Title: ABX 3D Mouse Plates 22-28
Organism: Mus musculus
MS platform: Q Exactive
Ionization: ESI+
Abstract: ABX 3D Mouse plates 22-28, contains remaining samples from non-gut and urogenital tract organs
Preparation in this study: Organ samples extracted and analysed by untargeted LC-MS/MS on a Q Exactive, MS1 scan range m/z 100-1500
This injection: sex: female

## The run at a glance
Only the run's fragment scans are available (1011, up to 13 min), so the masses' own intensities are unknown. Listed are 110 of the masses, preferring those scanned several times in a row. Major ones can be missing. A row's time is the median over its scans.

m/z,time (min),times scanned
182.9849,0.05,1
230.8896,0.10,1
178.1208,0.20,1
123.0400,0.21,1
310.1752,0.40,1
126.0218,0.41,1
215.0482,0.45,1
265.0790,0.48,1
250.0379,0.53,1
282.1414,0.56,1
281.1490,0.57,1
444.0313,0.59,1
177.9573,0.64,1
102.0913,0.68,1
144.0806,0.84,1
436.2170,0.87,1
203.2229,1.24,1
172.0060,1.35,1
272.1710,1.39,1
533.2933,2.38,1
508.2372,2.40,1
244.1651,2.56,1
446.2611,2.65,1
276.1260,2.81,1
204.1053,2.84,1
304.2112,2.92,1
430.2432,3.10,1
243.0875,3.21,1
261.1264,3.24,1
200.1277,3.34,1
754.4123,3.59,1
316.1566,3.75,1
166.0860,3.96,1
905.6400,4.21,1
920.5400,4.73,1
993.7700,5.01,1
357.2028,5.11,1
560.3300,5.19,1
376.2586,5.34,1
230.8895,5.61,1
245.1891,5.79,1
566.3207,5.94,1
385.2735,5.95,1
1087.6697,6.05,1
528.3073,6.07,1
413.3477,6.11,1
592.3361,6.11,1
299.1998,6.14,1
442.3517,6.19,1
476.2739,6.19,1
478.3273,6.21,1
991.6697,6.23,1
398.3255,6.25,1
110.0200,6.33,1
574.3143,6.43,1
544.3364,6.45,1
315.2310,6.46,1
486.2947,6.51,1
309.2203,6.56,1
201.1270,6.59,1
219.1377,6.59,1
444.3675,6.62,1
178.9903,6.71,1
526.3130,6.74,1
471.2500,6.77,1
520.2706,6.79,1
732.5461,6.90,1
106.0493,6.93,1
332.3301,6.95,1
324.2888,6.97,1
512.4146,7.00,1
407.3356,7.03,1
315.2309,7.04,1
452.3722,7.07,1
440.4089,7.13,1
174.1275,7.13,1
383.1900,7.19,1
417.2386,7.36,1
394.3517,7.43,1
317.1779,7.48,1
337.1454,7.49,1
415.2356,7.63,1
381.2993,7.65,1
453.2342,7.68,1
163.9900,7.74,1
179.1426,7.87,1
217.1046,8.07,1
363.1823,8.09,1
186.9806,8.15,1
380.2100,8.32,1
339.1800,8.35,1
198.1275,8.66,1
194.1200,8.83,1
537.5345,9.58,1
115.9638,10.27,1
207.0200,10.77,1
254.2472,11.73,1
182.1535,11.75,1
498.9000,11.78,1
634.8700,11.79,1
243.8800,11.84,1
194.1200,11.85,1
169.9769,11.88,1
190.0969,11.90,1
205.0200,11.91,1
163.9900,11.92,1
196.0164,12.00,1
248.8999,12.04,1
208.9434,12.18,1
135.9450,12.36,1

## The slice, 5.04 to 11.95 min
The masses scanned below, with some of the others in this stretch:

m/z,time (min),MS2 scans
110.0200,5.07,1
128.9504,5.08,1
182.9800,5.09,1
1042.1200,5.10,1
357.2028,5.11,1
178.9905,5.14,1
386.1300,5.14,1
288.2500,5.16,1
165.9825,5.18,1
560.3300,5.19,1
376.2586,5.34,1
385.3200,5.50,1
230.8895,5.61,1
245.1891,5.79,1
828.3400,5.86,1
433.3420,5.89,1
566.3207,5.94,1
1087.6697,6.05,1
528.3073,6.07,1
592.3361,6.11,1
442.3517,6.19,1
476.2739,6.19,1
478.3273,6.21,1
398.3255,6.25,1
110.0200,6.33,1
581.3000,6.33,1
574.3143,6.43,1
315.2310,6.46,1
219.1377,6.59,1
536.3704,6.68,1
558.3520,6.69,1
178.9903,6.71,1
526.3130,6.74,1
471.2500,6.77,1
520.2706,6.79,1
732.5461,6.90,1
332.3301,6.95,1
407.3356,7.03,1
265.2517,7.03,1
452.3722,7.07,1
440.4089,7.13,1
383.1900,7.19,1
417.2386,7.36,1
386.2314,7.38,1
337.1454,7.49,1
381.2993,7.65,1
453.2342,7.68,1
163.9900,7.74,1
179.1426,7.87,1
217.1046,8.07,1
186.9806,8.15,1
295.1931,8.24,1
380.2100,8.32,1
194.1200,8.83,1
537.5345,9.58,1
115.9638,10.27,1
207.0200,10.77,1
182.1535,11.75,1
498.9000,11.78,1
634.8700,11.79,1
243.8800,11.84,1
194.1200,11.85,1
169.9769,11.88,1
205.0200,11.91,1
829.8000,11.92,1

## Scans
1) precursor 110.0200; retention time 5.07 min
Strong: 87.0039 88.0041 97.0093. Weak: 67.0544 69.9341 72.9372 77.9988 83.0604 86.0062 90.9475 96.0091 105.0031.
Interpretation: Reads as inorganic or metal-containing ion. Estimated probability 0.91.

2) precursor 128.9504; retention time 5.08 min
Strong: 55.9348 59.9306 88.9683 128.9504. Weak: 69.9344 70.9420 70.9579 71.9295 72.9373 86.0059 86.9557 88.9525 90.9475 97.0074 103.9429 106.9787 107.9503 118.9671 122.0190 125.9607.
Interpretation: Reads as inorganic or metal-containing ion. Estimated probability 0.80.

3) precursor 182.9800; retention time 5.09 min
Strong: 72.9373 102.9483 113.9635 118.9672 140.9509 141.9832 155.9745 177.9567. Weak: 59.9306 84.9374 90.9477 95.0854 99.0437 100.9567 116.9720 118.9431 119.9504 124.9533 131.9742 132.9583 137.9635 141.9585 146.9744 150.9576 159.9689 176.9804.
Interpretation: Reads as inorganic or metal-containing ion. Estimated probability 0.80.

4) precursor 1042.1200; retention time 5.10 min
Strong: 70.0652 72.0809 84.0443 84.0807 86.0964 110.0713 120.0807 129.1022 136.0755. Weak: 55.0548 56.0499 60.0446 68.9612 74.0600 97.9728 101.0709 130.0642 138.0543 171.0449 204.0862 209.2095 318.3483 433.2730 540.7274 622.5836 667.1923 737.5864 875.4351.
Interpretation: Fragments with one fitting formula: 136.0755 C8H10NO+, 129.1022 C6H13N2O+, 120.0807 C8H10N+, 110.0713 C5H8N3+, 86.0964 C5H12N+, 84.0807 C5H10N+, 84.0443 C4H6NO+, 74.0600 C3H8NO+, 72.0809 C4H10N+, 70.0652 C4H8N+, 56.0499 C3H6N+. Formula: undetermined. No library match.

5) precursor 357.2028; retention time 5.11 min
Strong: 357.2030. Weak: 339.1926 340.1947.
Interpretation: Ion C20H30NaO4+, likely [M+Na]+ of C20H30O4; structure open. A better scan would help confirm this. Estimated probability 0.82.
Annotated peaks: 339.1926 C20H28NaO3+ (loss of H2O); 357.2030 precursor

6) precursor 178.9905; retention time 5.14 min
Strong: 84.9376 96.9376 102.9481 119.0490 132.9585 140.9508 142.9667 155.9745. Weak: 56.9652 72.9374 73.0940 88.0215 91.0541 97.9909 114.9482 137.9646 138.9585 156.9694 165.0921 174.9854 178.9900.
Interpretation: Reads as inorganic or metal-containing ion. Estimated probability 0.80.

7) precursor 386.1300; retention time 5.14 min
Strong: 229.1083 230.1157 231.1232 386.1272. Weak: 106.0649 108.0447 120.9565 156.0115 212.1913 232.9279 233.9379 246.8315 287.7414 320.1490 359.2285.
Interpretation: Fragments with one fitting formula: 108.0447 C6H6NO+, 106.0649 C7H8N+. Formula: undetermined. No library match.

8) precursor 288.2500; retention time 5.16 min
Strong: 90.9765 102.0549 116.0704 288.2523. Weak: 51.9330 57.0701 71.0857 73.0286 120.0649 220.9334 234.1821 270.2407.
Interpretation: Tentative composition C16H34NO3+. Estimated probability 0.79.
Annotated peaks: 57.0701 C4H9+; 71.0857 C5H11+; 73.0286 C3H5O2+; 102.0549 C4H8NO2+; 116.0704 C5H10NO2+; 288.2523 precursor

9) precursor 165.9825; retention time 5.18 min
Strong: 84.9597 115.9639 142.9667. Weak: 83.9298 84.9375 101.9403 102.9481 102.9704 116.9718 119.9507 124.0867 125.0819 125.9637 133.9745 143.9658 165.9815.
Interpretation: Reads as inorganic or metal-containing ion. Estimated probability 0.80.

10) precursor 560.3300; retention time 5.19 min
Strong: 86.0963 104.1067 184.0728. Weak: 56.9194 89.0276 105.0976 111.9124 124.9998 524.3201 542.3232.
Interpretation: Ion C28H51NO8P+, likely [M+H]+ of C28H50NO8P; structure open. Estimated probability 0.97. Class: Glycerophospholipids.
Annotated peaks: 86.0963 C5H12N+; 104.1067 C5H14NO+; 124.9998 C2H6O4P+; 184.0728 C5H15NO4P+; 542.3232 C28H49NO7P+ (loss of H2O)

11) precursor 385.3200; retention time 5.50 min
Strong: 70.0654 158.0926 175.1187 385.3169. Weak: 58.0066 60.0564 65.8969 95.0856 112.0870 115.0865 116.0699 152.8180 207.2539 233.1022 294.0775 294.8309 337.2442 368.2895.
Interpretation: Fragments with one fitting formula: 116.0699 C5H10NO2+, 115.0865 C5H11N2O+, 112.0870 C5H10N3+, 95.0856 C7H11+, 70.0654 C4H8N+. Formula: undetermined. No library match.

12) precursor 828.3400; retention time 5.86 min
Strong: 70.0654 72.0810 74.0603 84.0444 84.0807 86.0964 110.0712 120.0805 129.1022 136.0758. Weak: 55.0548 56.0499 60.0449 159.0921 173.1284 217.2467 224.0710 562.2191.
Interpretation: Fragments with one fitting formula: 173.1284 C8H17N2O2+, 159.0921 C10H11N2+, 136.0758 C8H10NO+, 129.1022 C6H13N2O+, 120.0805 C8H10N+, 110.0712 C5H8N3+, 86.0964 C5H12N+, 84.0807 C5H10N+, 84.0444 C4H6NO+, 74.0603 C3H8NO+, 72.0810 C4H10N+, 70.0654 C4H8N+, 60.0449 C2H6NO+, 56.0499 C3H6N+, 55.0548 C4H7+. Formula: undetermined. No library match.

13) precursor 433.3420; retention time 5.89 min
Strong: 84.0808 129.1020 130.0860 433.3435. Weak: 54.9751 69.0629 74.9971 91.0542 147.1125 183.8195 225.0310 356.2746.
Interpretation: Probably FA 20:4 amide of lysine, C26H44N2O3, as [M+H]+. Estimated probability 0.88.
Annotated peaks: 84.0808 C5H10N+; 91.0542 C7H7+; 129.1020 C6H13N2O+; 130.0860 C6H12NO2+; 147.1125 C6H15N2O2+; 433.3435 precursor

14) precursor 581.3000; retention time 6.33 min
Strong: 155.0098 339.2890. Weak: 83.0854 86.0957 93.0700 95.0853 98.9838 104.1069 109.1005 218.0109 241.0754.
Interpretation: Fragments with one fitting formula: 109.1005 C8H13+, 104.1069 C5H14NO+, 95.0853 C7H11+, 93.0700 C7H9+, 86.0957 C5H12N+, 83.0854 C6H11+. Formula: undetermined. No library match.

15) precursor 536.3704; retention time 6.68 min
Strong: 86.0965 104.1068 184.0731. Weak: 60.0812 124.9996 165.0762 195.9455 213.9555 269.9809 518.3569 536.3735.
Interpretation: Level 3: LPC 19:1 | C27H54NO7P | [M+H]+.
Annotated peaks: 86.0965 C5H12N+; 104.1068 C5H14NO+; 124.9996 C2H6O4P+; 184.0731 C5H15NO4P+; 536.3735 precursor

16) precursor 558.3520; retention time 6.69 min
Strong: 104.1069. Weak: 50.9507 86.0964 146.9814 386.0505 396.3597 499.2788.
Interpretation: Comes out with scan 15, and together they fit one molecule, C27H54NO7P, as [M+H]+ there and [M+Na]+ here. Tentatively the lipid LPC 19:1 (C27H54NO7P, [M+Na]+). Estimated probability 0.94.
Annotated peaks: 86.0964 C5H12N+; 104.1069 C5H14NO+; 146.9814 C2H5NaO4P+; 499.2788 C24H45NaO7P+ (loss of C3H9N)

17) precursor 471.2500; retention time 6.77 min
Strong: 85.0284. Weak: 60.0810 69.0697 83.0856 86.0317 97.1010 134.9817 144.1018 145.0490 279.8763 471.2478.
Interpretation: Fragments with one fitting formula: 85.0284 C4H5O2+, 60.0810 C3H10N+. Tentative formulas, best first: C26H35N2O6+ 0.08. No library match.

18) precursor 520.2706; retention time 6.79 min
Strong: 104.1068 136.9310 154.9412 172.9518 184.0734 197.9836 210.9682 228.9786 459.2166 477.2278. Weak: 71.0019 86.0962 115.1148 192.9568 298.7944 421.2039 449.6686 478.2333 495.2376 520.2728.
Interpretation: Fragments with one fitting formula: 104.1068 C5H14NO+, 86.0962 C5H12N+. Formula: undetermined. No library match.

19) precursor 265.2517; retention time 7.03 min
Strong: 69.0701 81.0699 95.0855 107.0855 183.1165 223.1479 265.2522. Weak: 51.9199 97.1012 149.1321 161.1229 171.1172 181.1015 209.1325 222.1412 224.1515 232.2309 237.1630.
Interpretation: Ion formula C18H33O+; adduct and structure open. A better scan would help confirm this.

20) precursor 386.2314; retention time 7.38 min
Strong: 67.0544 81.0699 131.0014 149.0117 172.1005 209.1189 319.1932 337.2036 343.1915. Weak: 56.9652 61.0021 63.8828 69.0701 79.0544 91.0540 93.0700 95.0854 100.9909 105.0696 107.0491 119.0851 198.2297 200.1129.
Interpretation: Ion formula C23H32NO4+; adduct and structure open. Estimated probability 0.94. Class: Benzene and substituted derivatives. A better scan would help confirm this.
Annotated peaks: 67.0544 C5H7+; 79.0544 C6H7+; 81.0699 C6H9+; 91.0540 C7H7+; 93.0700 C7H9+; 95.0854 C7H11+; 105.0696 C8H9+; 107.0491 C7H7O+; 119.0851 C9H11+; 209.1189 C15H15N+•; 319.1932 C22H25NO+•; 337.2036 C22H27NO2+•

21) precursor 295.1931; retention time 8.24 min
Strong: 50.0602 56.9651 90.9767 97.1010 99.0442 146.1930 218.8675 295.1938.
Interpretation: Fragments with one fitting formula: 97.1010 C7H13+. Formula: undetermined. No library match.

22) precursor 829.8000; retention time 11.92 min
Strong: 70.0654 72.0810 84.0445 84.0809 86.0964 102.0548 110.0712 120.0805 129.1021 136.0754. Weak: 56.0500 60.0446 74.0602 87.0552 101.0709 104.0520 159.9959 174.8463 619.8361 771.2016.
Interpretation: Fragments with one fitting formula: 136.0754 C8H10NO+, 129.1021 C6H13N2O+, 120.0805 C8H10N+, 110.0712 C5H8N3+, 102.0548 C4H8NO2+, 101.0709 C4H9N2O+, 87.0552 C3H7N2O+, 86.0964 C5H12N+, 84.0809 C5H10N+, 84.0445 C4H6NO+, 74.0602 C3H8NO+, 72.0810 C4H10N+, 70.0654 C4H8N+, 60.0446 C2H6NO+, 56.0500 C3H6N+. Formula: undetermined. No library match.

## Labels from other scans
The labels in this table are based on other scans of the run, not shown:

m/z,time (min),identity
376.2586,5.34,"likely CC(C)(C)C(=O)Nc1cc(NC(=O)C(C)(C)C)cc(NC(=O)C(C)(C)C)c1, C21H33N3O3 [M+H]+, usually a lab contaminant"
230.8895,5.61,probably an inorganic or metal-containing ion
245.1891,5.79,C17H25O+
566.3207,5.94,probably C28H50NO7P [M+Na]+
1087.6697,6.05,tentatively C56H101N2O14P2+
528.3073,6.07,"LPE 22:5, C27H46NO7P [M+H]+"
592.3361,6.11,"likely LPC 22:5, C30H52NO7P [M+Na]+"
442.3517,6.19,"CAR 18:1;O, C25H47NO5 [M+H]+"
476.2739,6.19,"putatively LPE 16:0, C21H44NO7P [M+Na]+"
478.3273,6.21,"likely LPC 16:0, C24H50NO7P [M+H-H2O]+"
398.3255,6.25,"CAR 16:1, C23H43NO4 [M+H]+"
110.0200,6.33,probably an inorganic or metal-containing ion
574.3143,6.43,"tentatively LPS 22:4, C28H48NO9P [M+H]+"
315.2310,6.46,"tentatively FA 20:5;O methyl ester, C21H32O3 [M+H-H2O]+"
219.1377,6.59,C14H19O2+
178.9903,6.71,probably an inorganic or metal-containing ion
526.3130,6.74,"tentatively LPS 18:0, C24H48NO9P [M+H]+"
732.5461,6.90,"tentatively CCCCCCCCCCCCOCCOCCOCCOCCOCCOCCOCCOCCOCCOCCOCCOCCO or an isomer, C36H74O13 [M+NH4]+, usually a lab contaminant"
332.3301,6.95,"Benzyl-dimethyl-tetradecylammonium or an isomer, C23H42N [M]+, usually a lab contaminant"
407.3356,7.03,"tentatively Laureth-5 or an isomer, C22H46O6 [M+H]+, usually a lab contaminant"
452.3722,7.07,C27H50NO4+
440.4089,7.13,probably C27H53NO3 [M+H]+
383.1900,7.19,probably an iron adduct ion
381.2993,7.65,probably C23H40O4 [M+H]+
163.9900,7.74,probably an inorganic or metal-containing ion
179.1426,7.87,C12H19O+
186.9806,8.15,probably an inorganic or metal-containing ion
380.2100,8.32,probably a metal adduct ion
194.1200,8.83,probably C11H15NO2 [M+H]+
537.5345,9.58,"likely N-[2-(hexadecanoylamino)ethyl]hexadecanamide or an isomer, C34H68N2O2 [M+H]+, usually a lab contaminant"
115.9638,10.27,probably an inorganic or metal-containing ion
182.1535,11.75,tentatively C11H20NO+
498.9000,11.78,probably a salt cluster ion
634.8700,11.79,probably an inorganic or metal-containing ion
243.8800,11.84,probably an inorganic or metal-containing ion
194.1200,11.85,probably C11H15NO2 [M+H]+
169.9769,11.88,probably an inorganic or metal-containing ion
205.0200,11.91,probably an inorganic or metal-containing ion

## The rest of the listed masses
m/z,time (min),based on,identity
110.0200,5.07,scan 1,probably an inorganic or metal-containing ion
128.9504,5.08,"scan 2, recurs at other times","probably an inorganic or metal-containing ion (perhaps background, or a peak's tail)"
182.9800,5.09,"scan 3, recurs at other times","probably an inorganic or metal-containing ion (perhaps background, or a peak's tail)"
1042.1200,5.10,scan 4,unknown
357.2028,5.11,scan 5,probably C20H30O4 [M+Na]+
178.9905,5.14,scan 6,probably an inorganic or metal-containing ion
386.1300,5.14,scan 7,unknown
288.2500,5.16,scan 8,tentatively C16H34NO3+
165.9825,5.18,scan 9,probably an inorganic or metal-containing ion
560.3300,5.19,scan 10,probably C28H50NO8P [M+H]+
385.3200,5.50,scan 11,unknown
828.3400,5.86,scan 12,unknown
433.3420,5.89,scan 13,"likely FA 20:4 amide of lysine, C26H44N2O3 [M+H]+"
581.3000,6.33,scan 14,unknown
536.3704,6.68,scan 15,"LPC 19:1, C27H54NO7P [M+H]+"
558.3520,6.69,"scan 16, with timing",probably [M+Na]+ of the molecule that gives 536.3704 (LPC 19:1)
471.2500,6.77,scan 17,unknown
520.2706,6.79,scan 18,unknown
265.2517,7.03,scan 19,probably C18H33O+
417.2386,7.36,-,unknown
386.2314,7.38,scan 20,probably C23H32NO4+
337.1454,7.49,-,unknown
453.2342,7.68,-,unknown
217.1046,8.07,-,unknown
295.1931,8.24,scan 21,unknown
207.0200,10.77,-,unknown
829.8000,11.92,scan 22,unknown

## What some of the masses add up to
- At 6.68 min, 2 masses probably come from one molecule, LPC 19:1 (C27H54NO7P): 536.3704 [M+H]+ and 558.3520 [M+Na]+.